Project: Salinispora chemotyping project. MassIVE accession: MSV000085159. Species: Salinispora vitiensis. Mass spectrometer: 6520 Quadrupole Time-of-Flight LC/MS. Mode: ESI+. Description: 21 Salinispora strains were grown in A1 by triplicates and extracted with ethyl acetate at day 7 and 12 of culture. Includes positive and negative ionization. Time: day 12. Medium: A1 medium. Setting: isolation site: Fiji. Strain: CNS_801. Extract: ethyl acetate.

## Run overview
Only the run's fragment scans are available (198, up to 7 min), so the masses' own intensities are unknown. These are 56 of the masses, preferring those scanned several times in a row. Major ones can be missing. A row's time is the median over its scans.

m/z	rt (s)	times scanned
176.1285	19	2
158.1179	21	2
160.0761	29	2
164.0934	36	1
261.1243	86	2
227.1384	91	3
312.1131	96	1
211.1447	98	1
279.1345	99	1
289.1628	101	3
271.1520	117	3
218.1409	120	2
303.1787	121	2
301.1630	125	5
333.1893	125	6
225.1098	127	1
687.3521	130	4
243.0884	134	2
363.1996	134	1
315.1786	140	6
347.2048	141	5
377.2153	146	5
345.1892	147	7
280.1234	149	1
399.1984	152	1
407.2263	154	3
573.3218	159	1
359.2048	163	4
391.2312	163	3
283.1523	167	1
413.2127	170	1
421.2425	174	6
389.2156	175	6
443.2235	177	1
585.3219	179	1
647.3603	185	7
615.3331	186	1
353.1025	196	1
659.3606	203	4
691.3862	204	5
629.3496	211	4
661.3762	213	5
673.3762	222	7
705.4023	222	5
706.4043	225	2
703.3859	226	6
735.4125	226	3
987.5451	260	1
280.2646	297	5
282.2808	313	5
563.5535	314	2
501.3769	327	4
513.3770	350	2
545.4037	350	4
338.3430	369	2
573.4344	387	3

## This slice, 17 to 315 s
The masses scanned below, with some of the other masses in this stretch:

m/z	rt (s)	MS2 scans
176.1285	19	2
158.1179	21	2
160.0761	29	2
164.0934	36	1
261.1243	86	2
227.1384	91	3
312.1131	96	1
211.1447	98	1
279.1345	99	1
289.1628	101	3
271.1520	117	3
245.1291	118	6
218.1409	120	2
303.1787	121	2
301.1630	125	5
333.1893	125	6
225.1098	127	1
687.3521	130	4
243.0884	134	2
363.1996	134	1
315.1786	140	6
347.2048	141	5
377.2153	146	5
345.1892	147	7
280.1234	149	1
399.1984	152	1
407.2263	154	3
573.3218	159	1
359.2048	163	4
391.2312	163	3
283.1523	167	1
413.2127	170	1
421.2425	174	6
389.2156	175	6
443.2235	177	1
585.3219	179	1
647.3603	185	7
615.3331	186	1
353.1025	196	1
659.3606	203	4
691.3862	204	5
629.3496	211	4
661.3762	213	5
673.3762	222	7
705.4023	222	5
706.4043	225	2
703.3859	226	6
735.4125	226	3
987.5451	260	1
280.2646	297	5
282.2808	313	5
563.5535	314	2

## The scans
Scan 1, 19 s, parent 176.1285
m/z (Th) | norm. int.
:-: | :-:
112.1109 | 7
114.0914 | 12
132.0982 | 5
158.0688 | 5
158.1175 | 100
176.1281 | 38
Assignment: C8H18NO3+; most likely C8H17NO3 as [M+H]+. No structure assigned.
Peak assignments:
  176.1281: C8H18NO3+ (precursor)
  158.1175: C8H16NO2+ (loss of H2O)
  114.0914: C6H12NO+ (loss of C2H6O2)
  112.1109: C7H14N+ (loss of CH2O2 + H2O)

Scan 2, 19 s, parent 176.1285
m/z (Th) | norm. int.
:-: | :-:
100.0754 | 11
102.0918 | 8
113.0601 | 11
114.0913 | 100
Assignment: C8H18NO3+; most likely C8H17NO3 as [M+H]+. No structure assigned. This scan alone may not settle the call.
Candidates for C8H17NO3 [M+H]+, with the chance of each:
  Desosamine, CC(O)CC(C(O)C=O)N(C)C (0.39)
  1-(2-hydroxyethyl)-2-(hydroxymethyl)piperidin-4-ol, OCCN1CCC(O)CC1CO (0.03)
  something else (0.58)
Peak assignments:
  114.0913: C6H12NO+ (loss of C2H6O2)
  113.0601: C6H9O2+
  102.0918: C5H12NO+ (loss of C3H6O2)
  100.0754: C5H10NO+ (loss of C3H8O2)

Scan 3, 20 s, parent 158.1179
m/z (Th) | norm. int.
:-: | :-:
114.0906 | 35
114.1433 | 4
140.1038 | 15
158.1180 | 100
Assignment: Appears at about the same time as scan 1, and the two masses fit one molecule, C8H17NO3, as [M+H]+ there and [M+H-H2O]+ here. The ion is then C8H16NO2+.
Peak assignments:
  158.1180: C8H16NO2+ (precursor)
  114.0906: C6H12NO+ (loss of C2H4O)

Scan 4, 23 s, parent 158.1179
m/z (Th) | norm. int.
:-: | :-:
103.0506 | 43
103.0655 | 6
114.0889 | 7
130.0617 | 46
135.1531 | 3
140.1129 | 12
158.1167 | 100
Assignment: Appears at about the same time as scan 1, and together they fit one molecule, C8H17NO3, as [M+H]+ there and [M+H-H2O]+ here. The ion is then C8H16NO2+.

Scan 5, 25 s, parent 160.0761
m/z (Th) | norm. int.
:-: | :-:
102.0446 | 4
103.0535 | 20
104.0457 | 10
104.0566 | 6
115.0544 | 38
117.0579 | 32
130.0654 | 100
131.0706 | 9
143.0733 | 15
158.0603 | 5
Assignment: C10H10NO+; most likely C10H9NO as [M+H]+. No structure assigned.
Peak assignments:
  143.0733: C10H9N+•
  130.0654: C9H8N+ (loss of CH2O)
  117.0579: C8H7N+•
  115.0544: C9H7+ (loss of CH3NO)
  103.0535: C8H7+ (loss of C2H3NO)

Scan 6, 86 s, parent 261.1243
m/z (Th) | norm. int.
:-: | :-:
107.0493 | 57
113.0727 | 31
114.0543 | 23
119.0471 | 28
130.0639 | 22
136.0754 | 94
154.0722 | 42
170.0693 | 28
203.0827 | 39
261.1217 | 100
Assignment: Likely cyclo(tyrosyl-prolyl), O=C1NC(Cc2ccc(O)cc2)C(=O)N2CCCC12 or a close isomer (C14H16N2O3, [M+H]+). Likely class: Carboxylic acids and derivatives.
Candidates for C14H16N2O3 [M+H]+, with the chance of each:
  cyclo(tyrosyl-prolyl), O=C1NC(Cc2ccc(O)cc2)C(=O)N2CCCC12 (0.35)
  something else (0.65)
Peak assignments:
  261.1217: C14H17N2O3+ (precursor)
  203.0827: C11H11N2O2+ (loss of C3H6O)
  170.0693: C7H10N2O3+•
  154.0722: C7H10N2O2+•
  136.0754: C8H10NO+
  130.0639: C9H8N+
  114.0543: C5H8NO2+
  107.0493: C7H7O+

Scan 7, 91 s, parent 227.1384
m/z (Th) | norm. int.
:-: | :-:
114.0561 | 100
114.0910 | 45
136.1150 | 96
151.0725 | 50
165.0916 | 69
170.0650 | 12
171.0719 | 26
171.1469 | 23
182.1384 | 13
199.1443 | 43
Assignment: The ion is C11H19N2O3+. This scan alone may not settle the call.

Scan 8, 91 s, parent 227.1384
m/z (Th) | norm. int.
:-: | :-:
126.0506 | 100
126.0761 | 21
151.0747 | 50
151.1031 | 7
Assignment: Best ion formula, uncertain: C11H19N2O3+. This scan alone may not settle the call. Much of the strong signal is not assigned to this ion.

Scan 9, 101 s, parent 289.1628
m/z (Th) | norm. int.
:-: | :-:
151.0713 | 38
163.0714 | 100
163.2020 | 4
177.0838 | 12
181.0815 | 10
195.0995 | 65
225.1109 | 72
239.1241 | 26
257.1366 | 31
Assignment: C10H21N6O4+; most likely C10H20N6O4 as [M+H]+. No structure assigned. Likely class: Organooxygen compounds.
Candidates for C10H20N6O4 [M+H]+, with the chance of each:
  COCNc1nc(NCOC)nc(N(CO)COC)n1 (0.33)
  COCN(CO)c1nc(N)nc(N(COC)COC)n1 (0.23)
  something else (0.44)
Peak assignments:
  257.1366: C9H17N6O3+ (loss of CH4O)
  239.1241: C9H15N6O2+
  195.0995: C7H11N6O+
  163.0714: C5H11N2O4+

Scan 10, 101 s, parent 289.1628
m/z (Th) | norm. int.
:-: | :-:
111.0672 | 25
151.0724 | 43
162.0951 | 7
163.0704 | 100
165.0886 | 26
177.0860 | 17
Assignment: C10H21N6O4+; most likely C10H20N6O4 as [M+H]+. No structure assigned. Likely class: Organooxygen compounds. This scan alone may not settle the call.
Candidates for C10H20N6O4 [M+H]+, with the chance of each:
  COCNc1nc(NCOC)nc(N(CO)COC)n1 (0.24)
  COCN(CO)c1nc(N)nc(N(COC)COC)n1 (0.16)
  something else (0.60)
Peak assignments:
  177.0860: C6H13N2O4+
  165.0886: C8H11N3O+•
  163.0704: C5H11N2O4+
  111.0672: C4H7N4+

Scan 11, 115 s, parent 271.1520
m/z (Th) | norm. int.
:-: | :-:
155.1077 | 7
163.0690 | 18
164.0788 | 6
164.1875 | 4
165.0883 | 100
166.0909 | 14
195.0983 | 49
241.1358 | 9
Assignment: Unassigned.

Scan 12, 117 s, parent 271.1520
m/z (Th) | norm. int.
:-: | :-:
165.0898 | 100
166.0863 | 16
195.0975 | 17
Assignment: No annotation.

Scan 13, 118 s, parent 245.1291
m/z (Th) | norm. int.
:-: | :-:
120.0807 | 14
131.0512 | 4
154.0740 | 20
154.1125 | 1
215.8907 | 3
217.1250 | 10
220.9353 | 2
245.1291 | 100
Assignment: Tentatively cyclo(L-Phe-D-Pro), O=C1NC(Cc2ccccc2)C(=O)N2CCCC12 or a related isomer (C14H16N2O2, [M+H]+).
Peak assignments:
  245.1291: C14H17N2O2+ (precursor)
  154.0740: C7H10N2O2+•
  120.0807: C8H10N+

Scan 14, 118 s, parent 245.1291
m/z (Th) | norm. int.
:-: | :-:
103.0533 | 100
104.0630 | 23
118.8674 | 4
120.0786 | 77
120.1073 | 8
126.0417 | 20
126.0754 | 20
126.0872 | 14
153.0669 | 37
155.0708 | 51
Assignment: The ion is C14H17N2O2+. This scan alone may not settle the call.

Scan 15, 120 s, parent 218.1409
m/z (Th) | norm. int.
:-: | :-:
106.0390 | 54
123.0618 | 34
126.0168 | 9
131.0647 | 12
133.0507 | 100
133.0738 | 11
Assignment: C11H16N5+; most likely C11H15N5 as [M+H]+. No structure assigned. This scan alone may not settle the call.
Candidates for C11H15N5 [M+H]+, with the chance of each:
  9-methyl-N-(3-methylbut-2-enyl)purin-6-amine, CC(C)=CCNc1ncnc2c1ncn2C (0.40)
  CC(C)=CCNc1ncnc2c1cnn2C (0.20)
  7-methyl-N-(3-methylbut-2-enyl)purin-6-amine, CC(C)=CCNc1ncnc2ncn(C)c12 (0.13)
  something else (0.27)
Peak assignments:
  133.0507: C6H5N4+ (loss of C5H11N)
  106.0390: C5H4N3+

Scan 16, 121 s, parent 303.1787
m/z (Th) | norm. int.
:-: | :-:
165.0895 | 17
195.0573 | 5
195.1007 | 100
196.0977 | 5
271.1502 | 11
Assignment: The ion is C11H23N6O4+.
Peak assignments:
  271.1502: C10H19N6O3+ (loss of CH4O)
  195.1007: C9H13N3O2+•

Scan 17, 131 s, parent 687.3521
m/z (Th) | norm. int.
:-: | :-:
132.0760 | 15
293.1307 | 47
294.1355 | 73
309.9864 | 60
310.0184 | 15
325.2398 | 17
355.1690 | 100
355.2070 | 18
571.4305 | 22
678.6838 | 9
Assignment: C24H48N12NaO10+; most likely C12H24N6O5 as [2M+Na]+. No structure assigned. Another ion of the same compound would help confirm this.
Peak assignments:
  294.1355: C16H16N5O+
  132.0760: C4H10N3O2+

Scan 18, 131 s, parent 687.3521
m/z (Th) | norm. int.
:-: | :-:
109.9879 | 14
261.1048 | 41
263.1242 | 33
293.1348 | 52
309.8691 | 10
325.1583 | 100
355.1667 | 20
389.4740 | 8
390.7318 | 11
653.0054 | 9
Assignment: Best ion formula, uncertain: C24H48N12NaO10+. Another ion of the same compound would help confirm this.
Peak assignments:
  109.9879: C4NO3+

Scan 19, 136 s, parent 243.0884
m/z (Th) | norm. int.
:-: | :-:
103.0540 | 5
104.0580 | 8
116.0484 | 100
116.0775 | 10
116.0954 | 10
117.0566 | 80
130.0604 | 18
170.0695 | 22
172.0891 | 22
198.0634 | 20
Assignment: Tentatively lumichrome, Cc1cc2nc3[nH]c(=O)[nH]c(=O)c3nc2cc1C or a related isomer (C12H10N4O2, [M+H]+).
Candidates for C12H10N4O2 [M+H]+, with the chance of each:
  lumichrome, Cc1cc2nc3[nH]c(=O)[nH]c(=O)c3nc2cc1C (0.39)
  something else (0.61)
Peak assignments:
  117.0566: C8H7N+•
  116.0484: C8H6N+
  103.0540: C8H7+

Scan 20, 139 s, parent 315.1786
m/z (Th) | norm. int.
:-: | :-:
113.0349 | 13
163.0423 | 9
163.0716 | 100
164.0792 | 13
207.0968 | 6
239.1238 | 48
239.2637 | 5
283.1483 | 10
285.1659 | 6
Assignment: Unassigned.

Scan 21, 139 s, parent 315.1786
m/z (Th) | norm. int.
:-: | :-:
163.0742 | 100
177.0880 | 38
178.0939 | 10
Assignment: Best ion formula, uncertain: C12H23N6O4+. Another ion of the same compound would help confirm this.
Peak assignments:
  177.0880: C6H13N2O4+

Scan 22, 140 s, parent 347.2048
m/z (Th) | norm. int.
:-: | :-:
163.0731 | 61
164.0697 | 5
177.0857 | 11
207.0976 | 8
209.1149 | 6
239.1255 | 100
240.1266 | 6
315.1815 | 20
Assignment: [M+H]+ of C13H26N6O5; best candidate, uncertain: COCNc1nc(N(COC)COC)nc(N(COC)COC)n1. Likely class: Triazines.
Candidates for C13H26N6O5 [M+H]+, with the chance of each:
  COCNc1nc(N(COC)COC)nc(N(COC)COC)n1 (0.68)
  something else (0.32)
Peak assignments:
  239.1255: C11H17N3O3+•
  207.0976: C7H15N2O5+
  177.0857: C6H13N2O4+
  164.0697: C9H10NO2+
  163.0731: C6H7N6+

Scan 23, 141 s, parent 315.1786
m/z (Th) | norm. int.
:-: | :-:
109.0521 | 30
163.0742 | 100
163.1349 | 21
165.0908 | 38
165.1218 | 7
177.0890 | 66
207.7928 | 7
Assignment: Tentative formulas, best first: C12H23N6O4+, score 0.09. Fragments with one fitting formula: 165.1218 C6H17N2O3+.

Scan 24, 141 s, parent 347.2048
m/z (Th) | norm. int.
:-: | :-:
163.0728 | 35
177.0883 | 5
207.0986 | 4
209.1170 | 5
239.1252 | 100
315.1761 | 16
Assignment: [M+H]+ of C13H26N6O5; best candidate, uncertain: COCNc1nc(N(COC)COC)nc(N(COC)COC)n1. Likely class: Triazines.
Candidates for C13H26N6O5 [M+H]+, with the chance of each:
  COCNc1nc(N(COC)COC)nc(N(COC)COC)n1 (0.67)
  something else (0.33)
Peak assignments:
  315.1761: C12H23N6O4+ (loss of CH4O)
  239.1252: C11H17N3O3+•
  207.0986: C7H15N2O5+
  177.0883: C7H9N6+
  163.0728: C6H7N6+

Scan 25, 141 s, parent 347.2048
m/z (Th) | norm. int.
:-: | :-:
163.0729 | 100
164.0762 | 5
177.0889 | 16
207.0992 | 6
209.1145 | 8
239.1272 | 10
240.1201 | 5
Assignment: [M+H]+ of C13H26N6O5; best candidate, uncertain: COCNc1nc(N(COC)COC)nc(N(COC)COC)n1. Likely class: Triazines.
Candidates for C13H26N6O5 [M+H]+, with the chance of each:
  COCNc1nc(N(COC)COC)nc(N(COC)COC)n1 (0.68)
  something else (0.32)
Peak assignments:
  239.1272: C11H17N3O3+•
  177.0889: C7H9N6+
  163.0729: C6H7N6+

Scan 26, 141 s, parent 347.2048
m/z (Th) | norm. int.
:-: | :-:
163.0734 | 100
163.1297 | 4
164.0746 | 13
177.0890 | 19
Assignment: [M+H]+ of C13H26N6O5; best candidate, uncertain: COCNc1nc(N(COC)COC)nc(N(COC)COC)n1. This scan alone may not settle the call.
Candidates for C13H26N6O5 [M+H]+, with the chance of each:
  COCNc1nc(N(COC)COC)nc(N(COC)COC)n1 (0.64)
  something else (0.36)

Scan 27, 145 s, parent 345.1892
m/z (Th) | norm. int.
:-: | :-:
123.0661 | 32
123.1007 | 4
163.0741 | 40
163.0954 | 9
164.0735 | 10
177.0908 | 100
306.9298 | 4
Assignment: Tentative formulas, best first: C17H29O7+, score 0.13.

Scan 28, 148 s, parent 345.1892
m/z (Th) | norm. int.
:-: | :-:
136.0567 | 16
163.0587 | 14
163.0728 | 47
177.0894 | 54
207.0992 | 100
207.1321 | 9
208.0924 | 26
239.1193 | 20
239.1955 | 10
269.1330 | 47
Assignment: Best ion formula, uncertain: C13H25N6O5+. Another ion of the same compound would help confirm this.
Peak assignments:
  208.0924: C6H14N3O5+
  207.0992: C10H13N3O2+•
  163.0728: C6H7N6+

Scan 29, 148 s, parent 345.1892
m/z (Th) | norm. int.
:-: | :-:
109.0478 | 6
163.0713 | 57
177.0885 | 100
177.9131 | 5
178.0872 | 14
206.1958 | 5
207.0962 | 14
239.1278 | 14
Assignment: Unknown.

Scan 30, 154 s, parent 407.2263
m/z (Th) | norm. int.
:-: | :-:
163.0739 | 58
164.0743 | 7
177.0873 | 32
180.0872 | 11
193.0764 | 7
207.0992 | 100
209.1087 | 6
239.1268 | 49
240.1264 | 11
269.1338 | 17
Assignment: C15H31N6O7+; most likely C15H30N6O7 as [M+H]+. No structure assigned. This scan alone may not settle the call.
Candidates for C15H30N6O7 [M+H]+, with the chance of each:
  COCOCN(COC)c1nc(N(CO)COC)nc(N(COC)COC)n1 (0.31)
  something else (0.69)
Peak assignments:
  269.1338: C9H21N2O7+
  207.0992: C8H11N6O+
  193.0764: C13H9N2+

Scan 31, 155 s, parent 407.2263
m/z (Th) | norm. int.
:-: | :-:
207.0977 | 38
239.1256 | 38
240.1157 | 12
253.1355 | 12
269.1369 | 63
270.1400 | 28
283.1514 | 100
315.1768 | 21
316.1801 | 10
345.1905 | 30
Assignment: C15H31N6O7+; most likely C15H30N6O7 as [M+H]+. No structure assigned. This scan alone may not settle the call.
Candidates for C15H30N6O7 [M+H]+, with the chance of each:
  COCOCN(COC)c1nc(N(CO)COC)nc(N(COC)COC)n1 (0.31)
  something else (0.69)
Peak assignments:
  315.1768: C12H23N6O4+ (loss of C3H8O3)

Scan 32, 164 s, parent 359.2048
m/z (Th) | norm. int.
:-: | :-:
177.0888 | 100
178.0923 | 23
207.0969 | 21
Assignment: The ion is C14H27N6O5+. Likely class: Organonitrogen compounds. This scan alone may not settle the call.
Peak assignments:
  207.0969: C7H15N2O5+
  177.0888: C7H9N6+

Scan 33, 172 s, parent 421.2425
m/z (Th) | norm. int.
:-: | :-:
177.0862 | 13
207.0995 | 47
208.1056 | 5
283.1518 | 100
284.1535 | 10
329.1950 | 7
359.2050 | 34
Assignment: Likely COCOCN(COC)c1nc(N(COC)COC)nc(N(COC)COC)n1 (C16H32N6O7, [M+H]+). Likely class: Organonitrogen compounds.
Candidates for C16H32N6O7 [M+H]+, with the chance of each:
  COCOCN(COC)c1nc(N(COC)COC)nc(N(COC)COC)n1 (0.73)
  something else (0.27)
Peak assignments:
  359.2050: C14H27N6O5+ from *CN(COC)c1nc(N(COC)COC)nc(N(COC)COC)n1
  207.0995: C8H11N6O+
  177.0862: C6H13N2O4+

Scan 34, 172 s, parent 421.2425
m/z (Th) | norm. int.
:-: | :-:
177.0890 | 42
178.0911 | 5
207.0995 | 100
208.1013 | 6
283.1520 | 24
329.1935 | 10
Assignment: Likely COCOCN(COC)c1nc(N(COC)COC)nc(N(COC)COC)n1 (C16H32N6O7, [M+H]+). Likely class: Organonitrogen compounds.
Candidates for C16H32N6O7 [M+H]+, with the chance of each:
  COCOCN(COC)c1nc(N(COC)COC)nc(N(COC)COC)n1 (0.76)
  something else (0.24)
Peak assignments:
  329.1935: C13H25N6O4+ (loss of C3H8O3)
  207.0995: C8H11N6O+

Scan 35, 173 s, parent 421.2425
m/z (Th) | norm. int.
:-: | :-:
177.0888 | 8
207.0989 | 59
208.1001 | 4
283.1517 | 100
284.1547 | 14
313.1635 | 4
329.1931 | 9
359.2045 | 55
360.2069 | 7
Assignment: Likely COCOCN(COC)c1nc(N(COC)COC)nc(N(COC)COC)n1 (C16H32N6O7, [M+H]+). Likely class: Organonitrogen compounds.
Candidates for C16H32N6O7 [M+H]+, with the chance of each:
  COCOCN(COC)c1nc(N(COC)COC)nc(N(COC)COC)n1 (0.74)
  something else (0.26)
Peak assignments:
  359.2045: C14H27N6O5+ from *CN(COC)c1nc(N(COC)COC)nc(N(COC)COC)n1
  329.1931: C13H25N6O4+ (loss of C3H8O3)
  207.0989: C8H11N6O+
  177.0888: C7H9N6+

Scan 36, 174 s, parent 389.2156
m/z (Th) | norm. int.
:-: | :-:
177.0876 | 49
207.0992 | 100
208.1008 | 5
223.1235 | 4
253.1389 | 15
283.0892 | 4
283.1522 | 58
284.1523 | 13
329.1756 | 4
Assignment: C15H29N6O6+; most likely C15H28N6O6 as [M+H]+. No structure assigned.
Candidates for C15H28N6O6 [M+H]+, with the chance of each:
  COCN(COC)c1nc(N(COC)COC)nc(N2COC(C)OC2)n1 (0.09)
  COCN(CC=O)c1nc(N(COC)COC)nc(N(COC)COC)n1 (0.06)
  something else (0.85)
Peak assignments:
  207.0992: C8H11N6O+

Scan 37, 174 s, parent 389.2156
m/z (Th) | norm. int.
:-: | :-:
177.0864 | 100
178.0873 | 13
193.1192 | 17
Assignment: C15H29N6O6+; most likely C15H28N6O6 as [M+H]+. No structure assigned. This scan alone may not settle the call.
Candidates for C15H28N6O6 [M+H]+, with the chance of each:
  COCN(COC)c1nc(N(COC)COC)nc(N2COC(C)OC2)n1 (0.07)
  COCN(CC=O)c1nc(N(COC)COC)nc(N(COC)COC)n1 (0.05)
  something else (0.88)
Peak assignments:
  177.0864: C6H13N2O4+

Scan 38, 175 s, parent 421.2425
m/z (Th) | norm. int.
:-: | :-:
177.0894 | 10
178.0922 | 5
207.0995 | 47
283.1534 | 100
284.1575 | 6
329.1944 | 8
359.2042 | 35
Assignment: Likely COCOCN(COC)c1nc(N(COC)COC)nc(N(COC)COC)n1 (C16H32N6O7, [M+H]+). Likely class: Organonitrogen compounds.
Candidates for C16H32N6O7 [M+H]+, with the chance of each:
  COCOCN(COC)c1nc(N(COC)COC)nc(N(COC)COC)n1 (0.74)
  something else (0.26)
Peak assignments:
  359.2042: C14H27N6O5+ from *CN(COC)c1nc(N(COC)COC)nc(N(COC)COC)n1
  207.0995: C8H11N6O+

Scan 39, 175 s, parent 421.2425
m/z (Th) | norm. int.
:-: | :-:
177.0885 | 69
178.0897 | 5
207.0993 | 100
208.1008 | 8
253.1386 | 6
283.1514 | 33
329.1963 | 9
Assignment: Likely COCOCN(COC)c1nc(N(COC)COC)nc(N(COC)COC)n1 (C16H32N6O7, [M+H]+). Likely class: Organonitrogen compounds.
Candidates for C16H32N6O7 [M+H]+, with the chance of each:
  COCOCN(COC)c1nc(N(COC)COC)nc(N(COC)COC)n1 (0.76)
  something else (0.24)
Peak assignments:
  253.1386: C9H21N2O6+
  207.0993: C8H11N6O+
  177.0885: C7H9N6+

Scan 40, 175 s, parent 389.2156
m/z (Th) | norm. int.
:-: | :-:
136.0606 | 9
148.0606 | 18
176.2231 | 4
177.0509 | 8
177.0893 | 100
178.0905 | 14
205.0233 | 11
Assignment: C15H29N6O6+; most likely C15H28N6O6 as [M+H]+. No structure assigned. This scan alone may not settle the call.
Candidates for C15H28N6O6 [M+H]+, with the chance of each:
  COCN(COC)c1nc(N(COC)COC)nc(N2COC(C)OC2)n1 (0.07)
  COCN(CC=O)c1nc(N(COC)COC)nc(N(COC)COC)n1 (0.05)
  something else (0.88)
Peak assignments:
  205.0233: C9H5N2O4+

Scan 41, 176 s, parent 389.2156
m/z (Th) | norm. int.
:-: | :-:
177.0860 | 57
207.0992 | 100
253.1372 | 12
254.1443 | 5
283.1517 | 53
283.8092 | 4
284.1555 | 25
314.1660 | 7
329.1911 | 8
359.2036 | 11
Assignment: C15H29N6O6+; most likely C15H28N6O6 as [M+H]+. No structure assigned.
Candidates for C15H28N6O6 [M+H]+, with the chance of each:
  COCN(COC)c1nc(N(COC)COC)nc(N2COC(C)OC2)n1 (0.09)
  COCN(CC=O)c1nc(N(COC)COC)nc(N(COC)COC)n1 (0.06)
  something else (0.85)
Peak assignments:
  359.2036: C14H27N6O5+ (loss of CH2O)
  329.1911: C13H25N6O4+ (loss of C2H4O2)
  283.1517: C11H19N6O3+
  254.1443: C7H20N5O5+
  207.0992: C8H11N6O+
  177.0860: C6H13N2O4+

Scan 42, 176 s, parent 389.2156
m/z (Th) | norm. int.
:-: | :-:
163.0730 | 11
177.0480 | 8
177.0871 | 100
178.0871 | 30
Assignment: C15H29N6O6+; most likely C15H28N6O6 as [M+H]+. No structure assigned. This scan alone may not settle the call.
Candidates for C15H28N6O6 [M+H]+, with the chance of each:
  COCN(COC)c1nc(N(COC)COC)nc(N2COC(C)OC2)n1 (0.07)
  COCN(CC=O)c1nc(N(COC)COC)nc(N(COC)COC)n1 (0.05)
  something else (0.88)
Peak assignments:
  178.0871: C10H12NO2+
  163.0730: C6H7N6+

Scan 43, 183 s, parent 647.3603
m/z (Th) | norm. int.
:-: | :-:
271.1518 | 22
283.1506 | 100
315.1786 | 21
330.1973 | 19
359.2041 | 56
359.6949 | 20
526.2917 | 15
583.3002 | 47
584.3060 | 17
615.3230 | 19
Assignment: Best ion formula, uncertain: C40H47N4O4+. This scan alone may not settle the call.
Candidates for C40H46N4O4 [M+H]+, with the chance of each:
  CCC12C=CCN3CCC4(c5ccccc5NC45OC4(CC)CC67CC(C(=O)OC)=C8Nc9ccccc9C8(CCN6C4C5C1)C7O)C32 (0.15)
  CCC12CC34CC(C(=O)OC)=C5Nc6ccccc6C56CCN3C1C1CC3(C(C)O)CCCN5CCC7(c8ccccc8N(C64)C17O2)C53 (in silico) (0.03)
  something else (0.82)
Peak assignments:
  526.2917: C34H40NO4+
  315.1786: C17H23N4O2+
  283.1506: C13H21N3O4+•
  271.1518: C12H21N3O4+•

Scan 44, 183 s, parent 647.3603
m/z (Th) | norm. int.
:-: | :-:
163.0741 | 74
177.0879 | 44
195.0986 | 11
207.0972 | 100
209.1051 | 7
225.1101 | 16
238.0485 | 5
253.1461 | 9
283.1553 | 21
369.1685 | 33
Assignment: Best ion formula, uncertain: C24H47N12O9+.
Candidates for C24H46N12O9 [M+H]+, with the chance of each:
  COCN(COC)c1nc(NCOCNc2nc(N(COC)COC)nc(N(COC)COC)n2)nc(N(COC)COC)n1 (0.33)
  something else (0.67)
Peak assignments:
  163.0741: C10H11O2+

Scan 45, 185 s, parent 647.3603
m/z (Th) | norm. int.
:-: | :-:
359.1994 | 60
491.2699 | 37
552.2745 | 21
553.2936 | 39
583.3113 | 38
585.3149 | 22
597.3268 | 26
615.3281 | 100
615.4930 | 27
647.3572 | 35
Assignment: C40H47N4O4+; most likely C40H46N4O4 as [M+H]+. No structure assigned.
Candidates for C40H46N4O4 [M+H]+, with the chance of each:
  CCC12C=CCN3CCC4(c5ccccc5NC45OC4(CC)CC67CC(C(=O)OC)=C8Nc9ccccc9C8(CCN6C4C5C1)C7O)C32 (0.19)
  CCC12CC34CC(C(=O)OC)=C5Nc6ccccc6C56CCN3C1C1CC3(C(C)O)CCCN5CCC7(c8ccccc8N(C64)C17O2)C53 (in silico) (0.03)
  something else (0.78)
Peak assignments:
  647.3572: C40H47N4O4+ (precursor)
  615.3281: C39H43N4O3+ (loss of CH4O)
  553.2936: C37H37N4O+
  359.1994: C25H27O2+

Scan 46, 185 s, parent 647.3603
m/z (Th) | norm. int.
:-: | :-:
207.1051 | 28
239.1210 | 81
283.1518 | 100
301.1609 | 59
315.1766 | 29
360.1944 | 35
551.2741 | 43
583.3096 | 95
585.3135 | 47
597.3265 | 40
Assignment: Best ion formula, uncertain: C40H47N4O4+. This scan alone may not settle the call.
Peak assignments:
  585.3135: C39H41N2O3+ (loss of CH6N2O)
  583.3096: C38H39N4O2+
  551.2741: C34H37N3O4+•
  360.1944: C24H26NO2+
  283.1518: C13H21N3O4+•
  207.1051: C15H13N+•

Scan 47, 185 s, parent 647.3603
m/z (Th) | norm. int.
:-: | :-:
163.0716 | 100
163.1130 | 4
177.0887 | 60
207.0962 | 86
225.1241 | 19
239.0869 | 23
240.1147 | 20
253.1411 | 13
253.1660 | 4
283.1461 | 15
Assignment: Best ion formula, uncertain: C24H47N12O9+.
Candidates for C24H46N12O9 [M+H]+, with the chance of each:
  COCN(COC)c1nc(NCOCNc2nc(N(COC)COC)nc(N(COC)COC)n2)nc(N(COC)COC)n1 (0.33)
  something else (0.67)
Peak assignments:
  225.1241: C11H17N2O3+
  207.0962: C7H15N2O5+
  177.0887: C7H9N6+

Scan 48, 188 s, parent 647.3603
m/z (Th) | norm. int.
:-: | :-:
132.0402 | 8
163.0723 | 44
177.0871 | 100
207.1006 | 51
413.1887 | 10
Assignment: Best ion formula, uncertain: C40H47N4O4+.
Peak assignments:
  413.1887: C31H25O+
  207.1006: C12H15O3+
  177.0871: C6H13N2O4+
  163.0723: C5H11N2O4+
  132.0402: C3H6N3O3+

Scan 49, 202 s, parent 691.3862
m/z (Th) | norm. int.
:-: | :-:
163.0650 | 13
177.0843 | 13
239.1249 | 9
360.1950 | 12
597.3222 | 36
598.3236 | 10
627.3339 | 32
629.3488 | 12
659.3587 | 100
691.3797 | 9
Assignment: The ion is C42H51N4O5+.
Candidates for C42H50N4O5 [M+H]+, with the chance of each:
  CCc1c(CC)c2cc3nc(cc4[nH]c(cc5nc(cc1[nH]2)C(=O)C5(CC)CC)c(CC)c4CC)C1=CCC(C(=O)OC)=C(C(=O)OC)C13CC (0.09)
  CCc1c(CC)c2cc3nc(cc4[nH]c(cc5nc(cc1[nH]2)C(=O)C5(CC)CC)c(CC)c4CC)C1(CC)C3=CCC(C(=O)OC)=C1C(=O)OC (0.09)
  CCC12CC3CC4(CN5CCC67C(=C(C(=O)OC)CC8(CCOC48)C56)Nc4ccccc47)CN4c5ccccc5C5(CCN(CC(O)C1O)C25)C34 (0.05)
  something else (0.77)
Peak assignments:
  691.3797: C42H51N4O5+ (precursor)
  659.3587: C41H47N4O4+ (loss of CH4O)
  629.3488: C40H45N4O3+ (loss of C2H6O2)
  627.3339: C40H43N4O3+
  597.3222: C39H41N4O2+
  360.1950: C24H26NO2+

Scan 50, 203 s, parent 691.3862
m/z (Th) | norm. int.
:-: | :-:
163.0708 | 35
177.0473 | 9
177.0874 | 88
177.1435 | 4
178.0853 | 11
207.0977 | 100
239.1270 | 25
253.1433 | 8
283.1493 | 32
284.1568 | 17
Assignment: Best ion formula, uncertain: C42H51N4O5+. This scan alone may not settle the call.
Candidates for C42H50N4O5 [M+H]+, with the chance of each:
  CCC12CC3CC4(CN5CCC67C(=C(C(=O)OC)CC8(CCOC48)C56)Nc4ccccc47)CN4c5ccccc5C5(CCN(CC(O)C1O)C25)C34 (0.04)
  CCc1c(CC)c2cc3nc(cc4[nH]c(cc5nc(cc1[nH]2)C(=O)C5(CC)CC)c(CC)c4CC)C1=CCC(C(=O)OC)=C(C(=O)OC)C13CC (0.03)
  CCc1c(CC)c2cc3nc(cc4[nH]c(cc5nc(cc1[nH]2)C(=O)C5(CC)CC)c(CC)c4CC)C1(CC)C3=CCC(C(=O)OC)=C1C(=O)OC (0.03)
  something else (0.90)
Peak assignments:
  284.1568: C22H20+•
  283.1493: C22H19+
  207.0977: C7H15N2O5+
  178.0853: C10H12NO2+
  177.0874: C6H13N2O4+
  163.0708: C5H11N2O4+

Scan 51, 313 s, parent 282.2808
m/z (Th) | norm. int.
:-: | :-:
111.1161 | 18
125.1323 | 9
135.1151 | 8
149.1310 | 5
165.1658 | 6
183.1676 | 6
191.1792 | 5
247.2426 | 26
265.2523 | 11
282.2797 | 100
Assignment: The ion is C18H36NO+.
Peak assignments:
  282.2797: C18H36NO+ (precursor)
  265.2523: C18H33O+ (loss of NH3)
  247.2426: C18H31+ (loss of H2O + NH3)
  149.1310: C11H17+
  125.1323: C9H17+
  111.1161: C8H15+

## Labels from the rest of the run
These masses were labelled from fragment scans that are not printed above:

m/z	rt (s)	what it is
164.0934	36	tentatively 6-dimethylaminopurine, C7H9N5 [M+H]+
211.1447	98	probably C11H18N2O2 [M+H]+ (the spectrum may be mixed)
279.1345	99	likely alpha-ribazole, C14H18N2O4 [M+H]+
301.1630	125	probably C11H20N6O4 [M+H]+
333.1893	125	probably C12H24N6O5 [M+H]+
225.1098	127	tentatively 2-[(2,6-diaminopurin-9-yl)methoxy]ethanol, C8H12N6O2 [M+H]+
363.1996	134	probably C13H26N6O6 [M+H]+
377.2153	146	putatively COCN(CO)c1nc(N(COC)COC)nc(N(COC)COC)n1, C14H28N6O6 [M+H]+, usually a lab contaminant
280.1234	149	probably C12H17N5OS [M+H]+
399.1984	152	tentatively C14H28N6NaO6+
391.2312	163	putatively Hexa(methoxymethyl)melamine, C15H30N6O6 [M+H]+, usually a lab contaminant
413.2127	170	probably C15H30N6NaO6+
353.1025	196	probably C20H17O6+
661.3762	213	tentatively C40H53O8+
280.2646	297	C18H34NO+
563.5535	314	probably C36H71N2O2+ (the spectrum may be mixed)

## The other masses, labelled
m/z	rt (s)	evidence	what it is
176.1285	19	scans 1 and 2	probably C8H17NO3 [M+H]+
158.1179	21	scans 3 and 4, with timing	probably [M+H-H2O]+ of the molecule that gives 176.1285 (C8H17NO3)
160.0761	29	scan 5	probably C10H9NO [M+H]+
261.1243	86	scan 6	likely cyclo(tyrosyl-prolyl) or an isomer, C14H16N2O3 [M+H]+
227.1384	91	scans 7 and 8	probably C11H19N2O3+
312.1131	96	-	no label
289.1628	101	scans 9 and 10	probably C10H20N6O4 [M+H]+
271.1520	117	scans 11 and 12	no label
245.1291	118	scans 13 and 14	tentatively cyclo(L-Phe-D-Pro) or an isomer, C14H16N2O2 [M+H]+
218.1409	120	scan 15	probably C11H15N5 [M+H]+
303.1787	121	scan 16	C11H23N6O4+
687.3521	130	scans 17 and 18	probably C12H24N6O5 [2M+Na]+
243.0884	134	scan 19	tentatively lumichrome or an isomer, C12H10N4O2 [M+H]+
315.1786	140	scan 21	tentatively C12H23N6O4+
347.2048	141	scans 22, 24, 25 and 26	tentatively COCNc1nc(N(COC)COC)nc(N(COC)COC)n1, C13H26N6O5 [M+H]+, usually a lab contaminant
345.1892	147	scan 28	tentatively C13H25N6O5+
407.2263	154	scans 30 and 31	probably C15H30N6O7 [M+H]+
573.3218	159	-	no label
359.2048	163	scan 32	probably C14H27N6O5+
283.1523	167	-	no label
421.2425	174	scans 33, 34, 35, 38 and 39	likely COCOCN(COC)c1nc(N(COC)COC)nc(N(COC)COC)n1, C16H32N6O7 [M+H]+, usually a lab contaminant
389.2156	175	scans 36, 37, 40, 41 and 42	probably C15H28N6O6 [M+H]+
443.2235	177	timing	probably [M+Na]+ of the molecule that gives 421.2425 (likely COCOCN(COC)c1nc(N(COC)COC)nc(N(COC)COC)n1), usually a lab contaminant
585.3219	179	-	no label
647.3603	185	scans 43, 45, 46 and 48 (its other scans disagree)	probably C40H46N4O4 [M+H]+
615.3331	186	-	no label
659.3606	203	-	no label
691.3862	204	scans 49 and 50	C42H51N4O5+
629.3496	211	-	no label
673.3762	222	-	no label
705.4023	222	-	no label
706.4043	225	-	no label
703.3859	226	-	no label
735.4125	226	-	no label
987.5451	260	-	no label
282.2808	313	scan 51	C18H36NO+

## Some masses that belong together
- At 19 s, 2 masses probably come from one molecule, C8H17NO3: 176.1285 [M+H]+ and 158.1179 [M+H-H2O]+.
- At 174 s, 2 masses probably come from one molecule, likely COCOCN(COC)c1nc(N(COC)COC)nc(N(COC)COC)n1 (C16H32N6O7), usually a lab contaminant: 421.2425 [M+H]+ and 443.2235 [M+Na]+.